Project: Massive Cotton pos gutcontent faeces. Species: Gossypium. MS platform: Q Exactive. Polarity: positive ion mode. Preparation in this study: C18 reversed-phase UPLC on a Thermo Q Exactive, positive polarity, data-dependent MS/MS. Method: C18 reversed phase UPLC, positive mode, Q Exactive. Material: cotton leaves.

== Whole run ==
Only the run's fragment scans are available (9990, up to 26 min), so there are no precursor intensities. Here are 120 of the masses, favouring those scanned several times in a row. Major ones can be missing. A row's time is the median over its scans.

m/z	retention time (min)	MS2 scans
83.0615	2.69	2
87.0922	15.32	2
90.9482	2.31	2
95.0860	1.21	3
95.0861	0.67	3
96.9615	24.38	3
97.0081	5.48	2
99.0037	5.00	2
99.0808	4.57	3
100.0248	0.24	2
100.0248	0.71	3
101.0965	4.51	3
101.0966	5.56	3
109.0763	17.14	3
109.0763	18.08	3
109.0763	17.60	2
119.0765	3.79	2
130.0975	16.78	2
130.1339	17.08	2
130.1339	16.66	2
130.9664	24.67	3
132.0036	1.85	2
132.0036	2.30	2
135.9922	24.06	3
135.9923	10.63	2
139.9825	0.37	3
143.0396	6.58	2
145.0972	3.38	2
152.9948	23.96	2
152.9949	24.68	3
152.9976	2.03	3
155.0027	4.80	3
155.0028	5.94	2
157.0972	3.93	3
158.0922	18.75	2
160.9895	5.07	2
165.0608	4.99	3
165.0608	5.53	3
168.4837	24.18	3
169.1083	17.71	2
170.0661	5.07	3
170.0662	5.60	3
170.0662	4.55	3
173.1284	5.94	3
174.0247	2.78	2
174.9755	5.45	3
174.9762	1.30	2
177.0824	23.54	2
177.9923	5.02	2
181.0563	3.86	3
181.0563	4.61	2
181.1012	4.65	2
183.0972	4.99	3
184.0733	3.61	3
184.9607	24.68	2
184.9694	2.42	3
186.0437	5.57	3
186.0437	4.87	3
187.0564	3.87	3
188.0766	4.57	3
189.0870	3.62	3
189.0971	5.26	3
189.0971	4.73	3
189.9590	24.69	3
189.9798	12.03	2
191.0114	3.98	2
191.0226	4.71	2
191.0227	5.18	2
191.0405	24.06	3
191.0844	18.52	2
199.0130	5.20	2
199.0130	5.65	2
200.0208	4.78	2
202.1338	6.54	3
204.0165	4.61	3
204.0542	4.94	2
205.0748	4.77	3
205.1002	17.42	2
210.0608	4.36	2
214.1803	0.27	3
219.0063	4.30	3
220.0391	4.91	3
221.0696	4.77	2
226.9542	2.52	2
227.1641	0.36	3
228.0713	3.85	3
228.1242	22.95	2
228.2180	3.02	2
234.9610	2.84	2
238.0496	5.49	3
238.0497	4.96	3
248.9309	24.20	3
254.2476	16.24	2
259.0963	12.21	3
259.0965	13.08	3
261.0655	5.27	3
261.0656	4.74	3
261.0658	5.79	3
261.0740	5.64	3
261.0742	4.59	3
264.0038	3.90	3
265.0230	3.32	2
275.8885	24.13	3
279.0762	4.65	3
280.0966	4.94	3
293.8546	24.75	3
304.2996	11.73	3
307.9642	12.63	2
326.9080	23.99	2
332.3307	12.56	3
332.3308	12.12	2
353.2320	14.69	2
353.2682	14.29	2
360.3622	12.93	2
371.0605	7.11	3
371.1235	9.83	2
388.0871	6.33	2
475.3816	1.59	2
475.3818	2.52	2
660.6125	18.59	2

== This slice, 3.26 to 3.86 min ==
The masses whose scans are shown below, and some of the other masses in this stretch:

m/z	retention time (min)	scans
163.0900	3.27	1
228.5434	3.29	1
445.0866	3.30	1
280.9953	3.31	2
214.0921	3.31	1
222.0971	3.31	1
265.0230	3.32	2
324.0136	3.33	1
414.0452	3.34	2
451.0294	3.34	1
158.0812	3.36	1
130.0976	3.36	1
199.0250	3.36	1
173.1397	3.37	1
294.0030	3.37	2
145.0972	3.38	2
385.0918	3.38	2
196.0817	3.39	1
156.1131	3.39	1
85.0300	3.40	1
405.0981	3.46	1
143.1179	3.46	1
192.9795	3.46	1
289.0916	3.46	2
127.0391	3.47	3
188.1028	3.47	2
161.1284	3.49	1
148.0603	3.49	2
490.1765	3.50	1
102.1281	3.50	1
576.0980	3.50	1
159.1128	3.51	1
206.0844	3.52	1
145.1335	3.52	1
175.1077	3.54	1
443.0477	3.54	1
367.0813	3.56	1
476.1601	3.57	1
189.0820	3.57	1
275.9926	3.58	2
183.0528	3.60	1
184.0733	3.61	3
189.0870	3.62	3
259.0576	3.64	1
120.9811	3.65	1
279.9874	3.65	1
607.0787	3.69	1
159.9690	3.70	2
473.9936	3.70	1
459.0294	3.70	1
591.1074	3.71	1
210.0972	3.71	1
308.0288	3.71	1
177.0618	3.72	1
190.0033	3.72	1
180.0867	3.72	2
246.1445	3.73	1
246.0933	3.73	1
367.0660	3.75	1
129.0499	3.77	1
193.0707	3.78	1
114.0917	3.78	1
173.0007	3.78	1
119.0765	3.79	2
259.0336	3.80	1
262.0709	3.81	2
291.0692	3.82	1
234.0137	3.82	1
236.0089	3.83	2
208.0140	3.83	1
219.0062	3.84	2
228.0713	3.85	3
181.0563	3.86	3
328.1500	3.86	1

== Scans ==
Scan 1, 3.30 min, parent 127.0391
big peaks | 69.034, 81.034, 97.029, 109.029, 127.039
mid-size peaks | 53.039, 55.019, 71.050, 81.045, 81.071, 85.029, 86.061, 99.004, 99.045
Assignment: Composition C6H7O3+; not identified further. Possibly formed in the source.
Annotated peaks: m/z 127.039 C6H7O3+ (precursor); m/z 109.029 C6H5O2+ (loss of H2O); m/z 99.045 C5H7O2+ (loss of CO); m/z 97.029 C5H5O2+ (loss of CH2O); m/z 85.029 C4H5O2+ (loss of C2H2O); m/z 81.034 C5H5O+ (loss of CH2O2); m/z 71.050 C4H7O+ (loss of C2O2); m/z 69.034 C4H5O+ (loss of C2H2O2); m/z 55.019 C3H3O+ (loss of C3H4O2); m/z 53.039 C4H5+ (loss of C2H2O3)

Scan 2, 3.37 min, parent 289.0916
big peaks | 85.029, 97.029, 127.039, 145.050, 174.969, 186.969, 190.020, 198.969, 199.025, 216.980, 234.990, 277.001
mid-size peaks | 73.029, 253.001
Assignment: Composition C12H17O8+; not identified further.
Annotated peaks: m/z 199.025 C8H7O6+ (loss of C4H10O2); m/z 145.050 C6H9O4+; m/z 127.039 C6H7O3+; m/z 97.029 C5H5O2+; m/z 85.029 C4H5O2+; m/z 73.029 C3H5O2+

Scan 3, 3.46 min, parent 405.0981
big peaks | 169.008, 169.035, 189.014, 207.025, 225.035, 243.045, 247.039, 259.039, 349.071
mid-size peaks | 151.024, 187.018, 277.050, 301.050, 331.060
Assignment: Precursor loses C6H10O5 to 243.045, C6H12O6 to 225.035. No formula scored well. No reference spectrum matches.

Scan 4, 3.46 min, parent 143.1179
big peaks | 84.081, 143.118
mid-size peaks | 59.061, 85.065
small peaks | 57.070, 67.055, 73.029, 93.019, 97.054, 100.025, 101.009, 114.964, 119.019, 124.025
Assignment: Ion C7H15N2O+, likely [M+H]+ of C7H14N2O; structure open.
Annotated peaks: m/z 143.118 C7H15N2O+ (precursor); m/z 85.065 C5H9O+ (loss of C2H6N2); m/z 84.081 C5H10N+ (loss of C2H5NO); m/z 67.055 C5H7+ (loss of C2H8N2O); m/z 59.061 C2H7N2+ (loss of C5H8O); m/z 57.070 C4H9+ (loss of C3H6N2O)

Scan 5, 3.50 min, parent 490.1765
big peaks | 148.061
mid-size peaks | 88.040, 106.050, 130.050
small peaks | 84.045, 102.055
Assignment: Reads as magnesium adduct ion (MgC17H30N4O11+).

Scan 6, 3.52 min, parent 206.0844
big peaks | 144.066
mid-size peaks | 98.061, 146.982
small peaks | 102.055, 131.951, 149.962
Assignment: Likely [(3S)-3-acetamido-3-carboxypropyl]-dimethylsulfanium, CC(=O)NC(CC[S+](C)C)C(=O)O (C8H16NO3S, [M]+). Class: Carboxylic acids and derivatives.
Annotated peaks: m/z 144.066 C6H10NO3+ (*CCC(NC(C)=O)C(=O)O); m/z 98.061 C5H8NO+
Structure candidates for C8H16NO3S [M]+, most likely first: [(3S)-3-acetamido-3-carboxypropyl]-dimethylsulfanium, CC(=O)NC(CC[S+](C)C)C(=O)O 77%; none of these 23%

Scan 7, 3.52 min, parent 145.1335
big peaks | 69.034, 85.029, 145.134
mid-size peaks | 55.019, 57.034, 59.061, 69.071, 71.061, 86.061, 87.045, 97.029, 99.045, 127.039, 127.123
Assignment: Ion C7H17N2O+, likely [M+H]+ of C7H16N2O; structure open.

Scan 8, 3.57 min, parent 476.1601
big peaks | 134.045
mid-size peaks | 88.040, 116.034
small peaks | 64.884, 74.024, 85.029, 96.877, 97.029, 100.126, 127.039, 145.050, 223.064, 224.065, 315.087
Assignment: Fragments with one fitting formula: 116.034 C4H6NO3+, 88.040 C3H6NO2+, 74.024 C2H4NO2+. No formula scored well. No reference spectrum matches.

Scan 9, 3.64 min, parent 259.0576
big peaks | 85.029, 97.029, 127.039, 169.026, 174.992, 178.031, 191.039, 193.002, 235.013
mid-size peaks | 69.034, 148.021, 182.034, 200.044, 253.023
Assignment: Fragments with one fitting formula: 127.039 C6H7O3+, 97.029 C5H5O2+, 85.029 C4H5O2+, 69.034 C4H5O+. No formula scored well. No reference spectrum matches.

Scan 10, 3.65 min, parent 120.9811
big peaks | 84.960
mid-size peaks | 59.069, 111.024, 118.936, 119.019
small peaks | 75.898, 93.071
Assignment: Precursor loses 2 H2O to 84.960. No formula scored well. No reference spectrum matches.

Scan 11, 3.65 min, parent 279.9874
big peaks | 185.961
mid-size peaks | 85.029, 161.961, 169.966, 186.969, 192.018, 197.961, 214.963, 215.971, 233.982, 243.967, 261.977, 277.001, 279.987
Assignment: Likely inorganic or metal-containing ion.

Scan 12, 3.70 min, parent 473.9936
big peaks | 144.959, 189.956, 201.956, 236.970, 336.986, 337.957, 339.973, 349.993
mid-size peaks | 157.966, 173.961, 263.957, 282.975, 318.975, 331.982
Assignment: Likely inorganic or metal-containing ion.

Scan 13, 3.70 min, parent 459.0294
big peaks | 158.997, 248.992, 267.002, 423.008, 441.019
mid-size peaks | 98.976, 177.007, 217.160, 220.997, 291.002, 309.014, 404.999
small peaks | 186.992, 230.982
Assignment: Precursor loses H2O to 441.019, 3 H2O to 404.999. Ranked ion formulas (unconfirmed): C18H16N2NaO7S2+ 0.10. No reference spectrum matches.

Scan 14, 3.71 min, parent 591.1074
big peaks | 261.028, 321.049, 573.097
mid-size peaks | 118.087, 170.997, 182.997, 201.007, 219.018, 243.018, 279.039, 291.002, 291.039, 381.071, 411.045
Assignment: Precursor loses H2O to 573.097, C6H12O6 to 411.045. Fragments with one fitting formula: 118.087 C5H12NO2+. No formula scored well. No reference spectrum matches.

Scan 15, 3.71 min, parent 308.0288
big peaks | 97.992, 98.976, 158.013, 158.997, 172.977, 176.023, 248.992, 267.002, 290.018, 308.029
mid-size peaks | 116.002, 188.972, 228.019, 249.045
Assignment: Precursor loses H2O to 290.018. No formula scored well. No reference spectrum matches.

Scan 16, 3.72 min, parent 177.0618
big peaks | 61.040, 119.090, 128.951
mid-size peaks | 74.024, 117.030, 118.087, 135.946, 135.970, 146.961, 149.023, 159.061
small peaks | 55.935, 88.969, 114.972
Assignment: [M+H]+ of C4H8N4O4; best candidate, uncertain: Allantoic acid, NC(=O)NC(NC(N)=O)C(=O)O. Much of the strong signal is not assigned to this ion.

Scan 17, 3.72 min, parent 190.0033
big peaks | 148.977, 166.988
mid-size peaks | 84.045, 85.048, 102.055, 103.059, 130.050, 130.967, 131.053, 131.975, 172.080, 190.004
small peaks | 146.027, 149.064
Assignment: Reads as iron adduct ion (FeC4H10N2O3+).

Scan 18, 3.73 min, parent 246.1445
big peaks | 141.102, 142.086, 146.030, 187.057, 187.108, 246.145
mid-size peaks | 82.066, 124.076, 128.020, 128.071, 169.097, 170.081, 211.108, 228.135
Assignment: Ion C10H20N3O4+, likely [M+H]+ of C10H19N3O4; structure open. Class: Carboxylic acids and derivatives.
Annotated peaks: m/z 246.145 C10H20N3O4+ (precursor); m/z 228.135 C10H18N3O3+ (loss of H2O); m/z 211.108 C10H15N2O3+ (loss of H2O + NH3); m/z 187.108 C8H15N2O3+ (loss of C2H5NO); m/z 170.081 C8H12NO3+ (loss of C2H8N2O); m/z 169.097 C8H13N2O2+ (loss of C2H7NO2); m/z 142.086 C7H12NO2+; m/z 141.102 C7H13N2O+; m/z 128.071 C6H10NO2+; m/z 124.076 C7H10NO+; m/z 82.066 C5H8N+

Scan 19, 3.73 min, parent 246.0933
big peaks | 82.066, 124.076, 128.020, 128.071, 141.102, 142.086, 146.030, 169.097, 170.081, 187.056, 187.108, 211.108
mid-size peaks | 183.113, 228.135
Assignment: Fragments with one fitting formula: 82.066 C5H8N+. No formula scored well. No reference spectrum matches.

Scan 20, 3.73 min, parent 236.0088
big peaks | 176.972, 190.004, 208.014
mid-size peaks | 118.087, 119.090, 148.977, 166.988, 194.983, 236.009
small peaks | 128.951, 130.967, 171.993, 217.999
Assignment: Likely inorganic or metal-containing ion.

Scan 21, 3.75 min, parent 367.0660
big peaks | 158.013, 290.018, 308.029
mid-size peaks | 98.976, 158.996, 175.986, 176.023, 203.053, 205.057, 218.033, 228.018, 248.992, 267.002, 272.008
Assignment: Reads as calcium adduct ion (CaC10H19N2O10+).

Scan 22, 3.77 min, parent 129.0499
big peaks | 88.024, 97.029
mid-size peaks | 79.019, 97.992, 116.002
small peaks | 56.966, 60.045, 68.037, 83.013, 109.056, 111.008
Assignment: Fragments with one fitting formula: 60.045 C2H6NO+. No formula scored well. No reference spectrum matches.

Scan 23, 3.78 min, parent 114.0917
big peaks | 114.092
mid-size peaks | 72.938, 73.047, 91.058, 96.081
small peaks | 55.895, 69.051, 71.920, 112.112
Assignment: Composition C6H12NO+; not identified further. A better scan would help confirm this.

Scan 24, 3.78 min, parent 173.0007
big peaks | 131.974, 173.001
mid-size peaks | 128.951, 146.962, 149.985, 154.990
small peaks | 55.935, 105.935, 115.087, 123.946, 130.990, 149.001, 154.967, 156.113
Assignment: Likely inorganic or metal-containing ion.

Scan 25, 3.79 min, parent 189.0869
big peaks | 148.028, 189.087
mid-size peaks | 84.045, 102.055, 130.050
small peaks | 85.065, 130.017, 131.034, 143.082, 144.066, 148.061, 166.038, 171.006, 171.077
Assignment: Ion C7H13N2O4+, likely [M+H]+ of C7H12N2O4; structure open. Class: Carboxylic acids and derivatives.
Annotated peaks: m/z 189.087 C7H13N2O4+ (precursor); m/z 171.077 C7H11N2O3+ (loss of H2O); m/z 148.061 C5H10NO4+ (loss of C2H3N); m/z 144.066 C6H10NO3+ (loss of CH3NO); m/z 143.082 C6H11N2O2+ (loss of CH2O2); m/z 131.034 C5H7O4+ (loss of C2H6N2); m/z 130.050 C5H8NO3+ (loss of C2H5NO); m/z 102.055 C4H8NO2+ (loss of C3H5NO2); m/z 85.065 C5H9O+; m/z 84.045 C4H6NO+
Structure candidates for C7H12N2O4 [M+H]+, most likely first: 2-(1-aminoethylideneamino)pentanedioic acid, CC(N)=NC(CCC(=O)O)C(=O)O 44%; 2-(ethyldiazenyl)pentanedioic acid, CCN=NC(CCC(=O)O)C(=O)O 6%; 2-(methyliminomethylamino)pentanedioic acid, CN=CNC(CCC(=O)O)C(=O)O 5%; none of these 45%

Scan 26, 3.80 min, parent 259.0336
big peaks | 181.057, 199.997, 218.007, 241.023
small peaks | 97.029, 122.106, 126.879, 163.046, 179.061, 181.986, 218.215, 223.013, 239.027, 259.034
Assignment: Precursor loses H2O to 241.023. Fragments with one fitting formula: 97.029 C5H5O2+. No formula scored well. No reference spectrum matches.

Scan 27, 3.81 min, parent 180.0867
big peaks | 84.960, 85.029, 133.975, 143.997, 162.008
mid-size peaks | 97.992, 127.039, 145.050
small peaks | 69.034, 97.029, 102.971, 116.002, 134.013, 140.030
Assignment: Composition C6H14NO5+; not identified further. Much of the strong signal is not assigned to this ion.

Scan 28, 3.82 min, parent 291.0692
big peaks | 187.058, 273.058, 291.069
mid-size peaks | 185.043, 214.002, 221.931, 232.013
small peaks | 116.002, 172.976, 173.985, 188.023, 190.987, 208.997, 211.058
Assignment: Best ion formula, uncertain: C9H16NaO9+. A better scan would help confirm this.
Annotated peaks: m/z 291.069 C9H16NaO9+ (precursor); m/z 273.058 C9H14NaO8+ (loss of H2O); m/z 211.058 C8H12NaO5+ (loss of CH4O4); m/z 187.058 C6H12NaO5+; m/z 185.043 C6H10NaO5+
Structure candidates for C9H16O9 [M+Na]+, most likely first: deamino-beta-neuraminic acid, O=C(O)C1(O)CC(O)C(O)C(C(O)C(O)CO)O1 20%; none of these 80%

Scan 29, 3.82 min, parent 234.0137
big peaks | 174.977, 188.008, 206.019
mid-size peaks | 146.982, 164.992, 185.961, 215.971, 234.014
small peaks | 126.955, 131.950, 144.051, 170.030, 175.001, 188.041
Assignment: Precursor loses CO to 206.019, CH2O2 to 188.008. Ranked ion formulas (unconfirmed): C5H10NNaO6P+ 0.11. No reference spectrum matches.

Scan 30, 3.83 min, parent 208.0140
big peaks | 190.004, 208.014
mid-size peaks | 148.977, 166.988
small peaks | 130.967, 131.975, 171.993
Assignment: Likely inorganic or metal-containing ion.

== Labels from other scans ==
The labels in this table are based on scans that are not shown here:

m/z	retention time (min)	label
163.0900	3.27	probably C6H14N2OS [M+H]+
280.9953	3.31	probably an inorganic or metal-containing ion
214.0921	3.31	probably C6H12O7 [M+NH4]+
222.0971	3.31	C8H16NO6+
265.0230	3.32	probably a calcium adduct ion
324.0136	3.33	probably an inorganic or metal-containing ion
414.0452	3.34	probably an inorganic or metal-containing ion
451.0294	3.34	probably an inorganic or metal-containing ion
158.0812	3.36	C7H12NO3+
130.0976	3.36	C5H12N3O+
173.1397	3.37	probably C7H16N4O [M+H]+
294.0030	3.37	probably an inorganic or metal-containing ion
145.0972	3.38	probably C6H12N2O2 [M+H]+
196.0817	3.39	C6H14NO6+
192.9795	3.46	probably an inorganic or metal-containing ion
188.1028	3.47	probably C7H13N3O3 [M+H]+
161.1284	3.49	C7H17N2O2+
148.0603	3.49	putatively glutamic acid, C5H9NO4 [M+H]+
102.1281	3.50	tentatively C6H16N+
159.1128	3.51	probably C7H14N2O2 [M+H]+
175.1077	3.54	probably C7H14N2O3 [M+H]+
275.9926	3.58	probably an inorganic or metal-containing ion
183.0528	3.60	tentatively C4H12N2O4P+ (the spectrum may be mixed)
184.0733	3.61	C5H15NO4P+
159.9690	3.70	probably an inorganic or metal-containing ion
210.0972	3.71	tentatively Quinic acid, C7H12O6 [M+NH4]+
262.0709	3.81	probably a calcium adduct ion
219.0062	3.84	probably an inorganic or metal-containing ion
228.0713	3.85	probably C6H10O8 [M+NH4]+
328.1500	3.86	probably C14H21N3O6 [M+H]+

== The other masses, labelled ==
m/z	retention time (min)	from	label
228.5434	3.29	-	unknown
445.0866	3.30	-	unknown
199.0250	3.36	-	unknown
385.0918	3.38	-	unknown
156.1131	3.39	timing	probably [M+H-NH3]+ of the molecule that gives 173.1397 (C7H16N4O)
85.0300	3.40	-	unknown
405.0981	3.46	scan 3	unknown
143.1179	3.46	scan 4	probably C7H14N2O [M+H]+
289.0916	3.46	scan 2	C12H17O8+
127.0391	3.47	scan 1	C6H7O3+
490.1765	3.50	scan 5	probably a magnesium adduct ion
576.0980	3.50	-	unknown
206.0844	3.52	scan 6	likely [(3S)-3-acetamido-3-carboxypropyl]-dimethylsulfanium, C8H16NO3S [M]+
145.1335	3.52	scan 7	probably C7H16N2O [M+H]+
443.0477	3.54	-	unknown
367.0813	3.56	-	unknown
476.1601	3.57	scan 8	unknown
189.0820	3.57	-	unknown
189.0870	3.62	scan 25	probably C7H12N2O4 [M+H]+
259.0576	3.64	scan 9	unknown
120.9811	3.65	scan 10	unknown
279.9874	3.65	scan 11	probably an inorganic or metal-containing ion
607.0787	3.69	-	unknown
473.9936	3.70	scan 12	probably an inorganic or metal-containing ion
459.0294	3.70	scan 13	unknown
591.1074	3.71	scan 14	unknown
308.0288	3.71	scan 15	unknown
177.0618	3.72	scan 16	tentatively Allantoic acid, C4H8N4O4 [M+H]+ (the spectrum may be mixed)
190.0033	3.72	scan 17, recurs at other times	probably an iron adduct ion (perhaps background, or a peak's tail)
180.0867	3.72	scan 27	probably C6H14NO5+ (the spectrum may be mixed)
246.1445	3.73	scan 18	probably C10H19N3O4 [M+H]+
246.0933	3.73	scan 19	unknown
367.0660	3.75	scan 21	probably a calcium adduct ion
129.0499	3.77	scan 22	unknown
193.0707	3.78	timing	probably [M+H]+ of the molecule that gives 210.0972 (tentatively Quinic acid)
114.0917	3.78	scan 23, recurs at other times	probably C6H12NO+ (perhaps background, or a peak's tail)
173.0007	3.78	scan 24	probably an inorganic or metal-containing ion
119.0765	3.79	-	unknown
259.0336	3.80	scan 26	unknown
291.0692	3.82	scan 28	tentatively C9H16NaO9+
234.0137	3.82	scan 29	unknown
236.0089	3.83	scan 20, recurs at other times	probably an inorganic or metal-containing ion (perhaps background, or a peak's tail)
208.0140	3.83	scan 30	probably an inorganic or metal-containing ion
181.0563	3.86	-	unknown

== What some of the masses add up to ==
- At 3.37 min, 2 masses probably come from one molecule, C7H16N4O: 173.1397 [M+H]+ and 156.1131 [M+H-NH3]+.
- At 3.71 min, 2 masses probably come from one molecule, tentatively Quinic acid (C7H12O6): 210.0972 [M+NH4]+ and 193.0707 [M+H]+.